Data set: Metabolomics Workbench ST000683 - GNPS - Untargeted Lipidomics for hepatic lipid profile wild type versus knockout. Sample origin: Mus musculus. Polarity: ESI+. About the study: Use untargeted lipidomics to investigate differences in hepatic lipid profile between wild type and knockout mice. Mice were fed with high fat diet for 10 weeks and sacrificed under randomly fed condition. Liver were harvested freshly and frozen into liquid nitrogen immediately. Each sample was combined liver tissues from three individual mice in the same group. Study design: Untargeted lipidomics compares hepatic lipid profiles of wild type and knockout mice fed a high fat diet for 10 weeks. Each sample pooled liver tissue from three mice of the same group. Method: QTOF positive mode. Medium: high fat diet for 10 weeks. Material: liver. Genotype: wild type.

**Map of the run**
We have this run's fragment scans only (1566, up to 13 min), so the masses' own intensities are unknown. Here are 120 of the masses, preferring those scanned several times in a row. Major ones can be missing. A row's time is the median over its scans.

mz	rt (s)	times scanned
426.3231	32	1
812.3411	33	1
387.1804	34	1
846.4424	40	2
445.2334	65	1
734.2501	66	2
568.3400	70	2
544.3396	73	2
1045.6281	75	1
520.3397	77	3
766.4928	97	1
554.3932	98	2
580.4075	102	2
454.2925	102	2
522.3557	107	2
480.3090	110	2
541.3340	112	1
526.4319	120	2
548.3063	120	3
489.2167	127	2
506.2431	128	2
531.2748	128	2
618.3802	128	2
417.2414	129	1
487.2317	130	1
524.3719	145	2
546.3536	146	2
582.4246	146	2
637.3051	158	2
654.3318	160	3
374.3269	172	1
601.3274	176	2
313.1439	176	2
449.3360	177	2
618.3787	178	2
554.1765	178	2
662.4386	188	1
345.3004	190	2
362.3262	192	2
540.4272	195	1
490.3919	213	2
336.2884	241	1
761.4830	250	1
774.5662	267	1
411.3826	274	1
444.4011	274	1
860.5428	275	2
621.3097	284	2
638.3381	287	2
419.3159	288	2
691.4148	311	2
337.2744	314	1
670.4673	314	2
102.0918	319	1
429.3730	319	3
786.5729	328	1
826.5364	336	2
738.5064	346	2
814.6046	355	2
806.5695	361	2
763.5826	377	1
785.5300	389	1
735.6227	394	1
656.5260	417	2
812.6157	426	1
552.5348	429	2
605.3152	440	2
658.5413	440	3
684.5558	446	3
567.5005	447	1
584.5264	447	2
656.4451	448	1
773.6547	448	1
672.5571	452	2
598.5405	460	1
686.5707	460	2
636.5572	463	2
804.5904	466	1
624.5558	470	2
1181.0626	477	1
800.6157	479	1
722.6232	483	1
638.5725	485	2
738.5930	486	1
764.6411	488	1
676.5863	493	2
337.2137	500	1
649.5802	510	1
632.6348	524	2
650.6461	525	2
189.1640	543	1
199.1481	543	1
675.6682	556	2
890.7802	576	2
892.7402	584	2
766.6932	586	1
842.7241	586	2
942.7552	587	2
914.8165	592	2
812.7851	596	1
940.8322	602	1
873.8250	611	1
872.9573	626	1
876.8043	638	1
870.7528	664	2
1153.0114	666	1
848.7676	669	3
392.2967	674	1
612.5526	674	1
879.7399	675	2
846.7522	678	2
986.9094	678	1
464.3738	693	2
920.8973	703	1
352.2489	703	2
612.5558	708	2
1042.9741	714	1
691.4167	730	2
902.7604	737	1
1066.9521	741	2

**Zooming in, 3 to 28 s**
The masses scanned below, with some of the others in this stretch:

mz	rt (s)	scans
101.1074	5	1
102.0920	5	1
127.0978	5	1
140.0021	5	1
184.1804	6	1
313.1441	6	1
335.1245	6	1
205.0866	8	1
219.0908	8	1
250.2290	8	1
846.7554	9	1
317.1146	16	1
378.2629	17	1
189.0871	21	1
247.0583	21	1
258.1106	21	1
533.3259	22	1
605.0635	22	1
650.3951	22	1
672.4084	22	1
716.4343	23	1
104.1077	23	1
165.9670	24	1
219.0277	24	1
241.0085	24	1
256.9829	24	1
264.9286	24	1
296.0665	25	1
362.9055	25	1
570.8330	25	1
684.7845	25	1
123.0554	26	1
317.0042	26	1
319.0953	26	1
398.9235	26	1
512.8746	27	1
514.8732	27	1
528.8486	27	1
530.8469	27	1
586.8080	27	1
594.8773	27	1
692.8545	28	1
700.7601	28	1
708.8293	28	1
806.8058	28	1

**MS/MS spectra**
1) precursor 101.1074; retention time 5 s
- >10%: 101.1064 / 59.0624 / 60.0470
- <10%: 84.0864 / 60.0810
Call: Ion C5H13N2+, likely [M+H]+ of C5H12N2; structure open.

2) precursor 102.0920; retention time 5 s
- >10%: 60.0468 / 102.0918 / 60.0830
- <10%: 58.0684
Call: Ion formula probably C5H12NO+.

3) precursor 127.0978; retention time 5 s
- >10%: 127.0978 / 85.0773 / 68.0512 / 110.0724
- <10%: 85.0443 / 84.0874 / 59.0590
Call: Ion formula probably C5H11N4+. This spectrum alone may not be enough to confirm it.

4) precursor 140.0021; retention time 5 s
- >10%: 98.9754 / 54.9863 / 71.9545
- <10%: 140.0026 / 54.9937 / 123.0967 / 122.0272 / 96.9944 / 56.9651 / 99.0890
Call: Reads as inorganic or metal-containing ion. Confidence 0.80.

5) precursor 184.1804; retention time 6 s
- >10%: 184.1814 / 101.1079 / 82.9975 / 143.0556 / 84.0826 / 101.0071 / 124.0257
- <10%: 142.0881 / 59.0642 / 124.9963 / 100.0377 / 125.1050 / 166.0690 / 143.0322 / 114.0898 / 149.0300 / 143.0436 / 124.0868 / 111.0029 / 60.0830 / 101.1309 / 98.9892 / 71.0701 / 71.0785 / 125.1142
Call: Ion formula probably C10H22N3+. This ion alone may not settle the call.

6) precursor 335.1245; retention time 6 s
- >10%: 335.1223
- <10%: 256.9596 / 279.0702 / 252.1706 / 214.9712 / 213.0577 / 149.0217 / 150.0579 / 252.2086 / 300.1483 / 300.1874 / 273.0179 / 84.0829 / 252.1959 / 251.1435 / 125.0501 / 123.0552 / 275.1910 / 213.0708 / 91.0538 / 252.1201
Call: Ion formula C19H20NaO4+; adduct and structure open. This ion alone may not settle the call.

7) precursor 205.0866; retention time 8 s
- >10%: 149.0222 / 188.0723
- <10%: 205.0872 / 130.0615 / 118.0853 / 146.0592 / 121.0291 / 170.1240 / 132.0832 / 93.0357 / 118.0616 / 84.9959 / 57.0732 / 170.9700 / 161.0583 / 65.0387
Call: Tentatively Monobutyl phthalate, CCCCOC(=O)c1ccccc1C(=O)O or a related isomer (C12H14O4, [M+H-H2O]+). Confidence 0.61.
Chance of each structure for C12H14O4 [M+H-H2O]+: Monobutyl phthalate, CCCCOC(=O)c1ccccc1C(=O)O 0.35; something else 0.65
Assigned peaks: m/z 205.0872 C12H13O3+ (precursor); m/z 149.0222 C8H5O3+ (loss of C4H8); m/z 121.0291 C7H5O2+ (loss of C5H8O)

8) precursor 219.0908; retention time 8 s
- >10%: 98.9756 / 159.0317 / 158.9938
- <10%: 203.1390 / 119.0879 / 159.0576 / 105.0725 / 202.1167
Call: Reads as metal adduct ion. Confidence 0.71.

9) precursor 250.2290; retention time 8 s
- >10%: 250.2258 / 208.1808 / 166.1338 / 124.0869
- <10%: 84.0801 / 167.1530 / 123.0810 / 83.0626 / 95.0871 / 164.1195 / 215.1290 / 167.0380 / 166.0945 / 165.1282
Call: Ion C15H28N3+, likely [M+H]+ of C15H27N3; structure open. Confidence 0.87.
Assigned peaks: m/z 250.2258 C15H28N3+ (precursor); m/z 208.1808 C12H22N3+ (loss of C3H6); m/z 167.1530 C10H19N2+ (loss of C5H9N); m/z 166.1338 C9H16N3+ (loss of C6H12); m/z 124.0869 C6H10N3+ (loss of C9H18); m/z 84.0801 C5H10N+ (loss of C10H18N2)

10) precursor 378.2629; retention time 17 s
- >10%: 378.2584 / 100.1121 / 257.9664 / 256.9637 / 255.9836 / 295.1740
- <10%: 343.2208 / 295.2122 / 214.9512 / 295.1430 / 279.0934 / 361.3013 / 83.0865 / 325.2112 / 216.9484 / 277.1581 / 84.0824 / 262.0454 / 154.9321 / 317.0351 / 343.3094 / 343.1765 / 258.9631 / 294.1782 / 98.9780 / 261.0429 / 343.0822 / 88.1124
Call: Fragments with one fitting formula: 100.1121 C6H14N+, 88.1124 C5H14N+, 83.0865 C6H11+. No confident formula. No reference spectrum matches.

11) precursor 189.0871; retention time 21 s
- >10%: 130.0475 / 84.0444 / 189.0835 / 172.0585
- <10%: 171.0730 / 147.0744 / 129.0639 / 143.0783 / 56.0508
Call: Ion formula probably C7H13N2O4+. This spectrum alone may not be enough to confirm it.

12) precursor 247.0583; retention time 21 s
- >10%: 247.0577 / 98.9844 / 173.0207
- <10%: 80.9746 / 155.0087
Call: Likely glycero-3-phospho-(1'-glycerol), O=P(O)(OCC(O)CO)OCC(O)CO (C6H15O8P, [M+H]+). Confidence 0.72.
Chance of each structure for C6H15O8P [M+H]+: glycero-3-phospho-(1'-glycerol), O=P(O)(OCC(O)CO)OCC(O)CO 0.72; O=P(O)(OCC(O)CO)OC(CO)CO 0.04; something else 0.24
Assigned peaks: m/z 247.0577 C6H16O8P+ (precursor); m/z 173.0207 C3H10O6P+ (loss of C3H6O2); m/z 98.9844 H4O4P+ (loss of C6H12O4); m/z 80.9746 H2O3P+ (loss of C6H14O5)

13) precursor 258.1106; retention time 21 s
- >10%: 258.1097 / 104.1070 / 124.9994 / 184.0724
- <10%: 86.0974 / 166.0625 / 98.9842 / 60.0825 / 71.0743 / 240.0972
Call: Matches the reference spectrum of Glycero-3-phosphocholine. Formula C8H20NO6P, ion [M+H]+, structure C[N+](C)(C)CCOP(=O)([O-])OCC(O)CO.
Assigned peaks: m/z 258.1097 C8H21NO6P+ (precursor); m/z 184.0724 C5H15NO4P+ phosphocholine head group; m/z 166.0625 C5H13NO3P+ (loss of C3H8O3); m/z 124.9994 C2H6O4P+ (loss of C6H15NO2); m/z 104.1070 C5H14NO+ choline; m/z 98.9842 H4O4P+ (loss of C8H17NO2); m/z 86.0974 C5H12N+ (loss of C3H9O6P)

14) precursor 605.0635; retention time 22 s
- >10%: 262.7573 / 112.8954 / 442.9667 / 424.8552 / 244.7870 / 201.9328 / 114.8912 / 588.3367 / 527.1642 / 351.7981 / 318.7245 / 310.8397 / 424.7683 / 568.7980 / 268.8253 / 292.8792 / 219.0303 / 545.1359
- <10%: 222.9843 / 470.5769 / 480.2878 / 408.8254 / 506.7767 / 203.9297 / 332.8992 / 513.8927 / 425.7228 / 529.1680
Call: Reads as inorganic or metal-containing ion. A better scan would help confirm this. Confidence 0.78.

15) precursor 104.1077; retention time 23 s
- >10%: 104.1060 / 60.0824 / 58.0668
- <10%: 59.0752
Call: Ion formula C5H14NO+; adduct and structure open. A better scan would help confirm this.

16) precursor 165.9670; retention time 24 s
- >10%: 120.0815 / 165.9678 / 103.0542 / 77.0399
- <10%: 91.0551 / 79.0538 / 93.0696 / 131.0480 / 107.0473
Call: No confident formula. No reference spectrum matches.

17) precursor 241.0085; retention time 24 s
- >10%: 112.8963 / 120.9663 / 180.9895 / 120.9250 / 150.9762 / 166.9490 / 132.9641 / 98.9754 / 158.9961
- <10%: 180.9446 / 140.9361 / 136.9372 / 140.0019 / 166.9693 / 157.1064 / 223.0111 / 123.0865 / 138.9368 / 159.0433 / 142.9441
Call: Reads as inorganic or metal-containing ion. Confidence 0.80.

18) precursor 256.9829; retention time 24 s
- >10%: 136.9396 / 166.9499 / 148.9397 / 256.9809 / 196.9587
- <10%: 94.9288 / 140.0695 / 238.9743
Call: Reads as inorganic or metal-containing ion. Confidence 0.80.

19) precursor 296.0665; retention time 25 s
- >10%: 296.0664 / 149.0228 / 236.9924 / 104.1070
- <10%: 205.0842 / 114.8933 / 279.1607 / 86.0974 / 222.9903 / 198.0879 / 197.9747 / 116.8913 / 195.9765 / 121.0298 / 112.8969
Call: Appears at about the same time as scan 13, and together they fit one molecule, C8H20NO6P, as [M+H]+ there and [M+K]+ here. That would make the ion C8H20KNO6P+.

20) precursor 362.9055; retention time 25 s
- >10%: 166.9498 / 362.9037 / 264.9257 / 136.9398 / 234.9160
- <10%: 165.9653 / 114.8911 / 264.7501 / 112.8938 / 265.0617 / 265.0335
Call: Reads as inorganic or metal-containing ion. Confidence 0.80.

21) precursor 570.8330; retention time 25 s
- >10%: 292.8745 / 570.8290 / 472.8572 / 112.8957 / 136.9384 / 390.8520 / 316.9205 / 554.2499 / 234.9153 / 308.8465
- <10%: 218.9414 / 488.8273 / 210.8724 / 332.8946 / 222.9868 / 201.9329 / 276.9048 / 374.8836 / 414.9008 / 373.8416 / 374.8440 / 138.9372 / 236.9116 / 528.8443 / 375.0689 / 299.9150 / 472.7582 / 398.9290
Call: Reads as inorganic or metal-containing ion. Confidence 0.80.

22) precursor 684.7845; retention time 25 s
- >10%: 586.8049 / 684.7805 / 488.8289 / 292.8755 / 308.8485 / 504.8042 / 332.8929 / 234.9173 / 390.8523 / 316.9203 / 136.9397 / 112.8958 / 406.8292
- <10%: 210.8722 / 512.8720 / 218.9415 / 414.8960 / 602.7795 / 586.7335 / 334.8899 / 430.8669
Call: Reads as inorganic or metal-containing ion. Confidence 0.80.

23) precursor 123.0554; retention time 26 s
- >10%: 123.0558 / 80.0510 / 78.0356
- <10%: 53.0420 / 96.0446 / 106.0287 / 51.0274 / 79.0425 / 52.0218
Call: Ion formula probably C6H7N2O+. A better scan would help confirm this.

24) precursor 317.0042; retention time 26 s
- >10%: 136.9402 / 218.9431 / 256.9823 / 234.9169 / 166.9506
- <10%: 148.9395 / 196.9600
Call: Reads as inorganic or metal-containing ion. Confidence 0.80.

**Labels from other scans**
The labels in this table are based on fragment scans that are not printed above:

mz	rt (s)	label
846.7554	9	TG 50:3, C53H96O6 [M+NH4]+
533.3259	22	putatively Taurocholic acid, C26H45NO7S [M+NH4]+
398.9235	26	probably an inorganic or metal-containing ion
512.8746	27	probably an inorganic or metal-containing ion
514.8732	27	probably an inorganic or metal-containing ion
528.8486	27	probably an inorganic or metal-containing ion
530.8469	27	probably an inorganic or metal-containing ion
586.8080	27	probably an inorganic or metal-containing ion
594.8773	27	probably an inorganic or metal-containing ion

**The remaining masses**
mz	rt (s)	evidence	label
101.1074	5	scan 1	probably C5H12N2 [M+H]+
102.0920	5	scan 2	tentatively C5H12NO+
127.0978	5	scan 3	tentatively C5H11N4+
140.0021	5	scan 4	probably an inorganic or metal-containing ion
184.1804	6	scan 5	tentatively C10H22N3+
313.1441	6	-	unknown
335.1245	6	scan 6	probably C19H20NaO4+
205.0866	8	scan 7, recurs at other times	tentatively Monobutyl phthalate or an isomer, C12H14O4 [M+H-H2O]+, usually a lab contaminant (perhaps background, or a peak's tail)
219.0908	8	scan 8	probably a metal adduct ion
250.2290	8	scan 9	probably C15H27N3 [M+H]+
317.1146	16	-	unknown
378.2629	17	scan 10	unknown
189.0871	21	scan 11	tentatively C7H13N2O4+
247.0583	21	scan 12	likely glycero-3-phospho-(1'-glycerol), C6H15O8P [M+H]+
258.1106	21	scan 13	putatively Glycero-3-phosphocholine, C8H20NO6P [M+H]+
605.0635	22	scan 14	probably an inorganic or metal-containing ion
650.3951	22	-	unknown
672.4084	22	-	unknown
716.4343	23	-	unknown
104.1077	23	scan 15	probably C5H14NO+
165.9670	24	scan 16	unknown
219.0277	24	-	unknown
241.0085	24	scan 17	probably an inorganic or metal-containing ion
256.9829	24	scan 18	probably an inorganic or metal-containing ion
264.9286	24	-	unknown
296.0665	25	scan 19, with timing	probably [M+K]+ of the molecule that gives 258.1106 (putatively Glycero-3-phosphocholine)
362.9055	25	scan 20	probably an inorganic or metal-containing ion
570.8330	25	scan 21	probably an inorganic or metal-containing ion
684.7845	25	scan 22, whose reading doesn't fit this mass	unknown
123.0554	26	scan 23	tentatively C6H7N2O+
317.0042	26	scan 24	probably an inorganic or metal-containing ion
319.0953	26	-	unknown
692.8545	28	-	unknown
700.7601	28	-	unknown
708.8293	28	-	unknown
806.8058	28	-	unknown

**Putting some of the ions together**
- At 21 s, 2 masses probably come from one molecule, putatively Glycero-3-phosphocholine (C8H20NO6P): 258.1106 [M+H]+ and 296.0665 [M+K]+.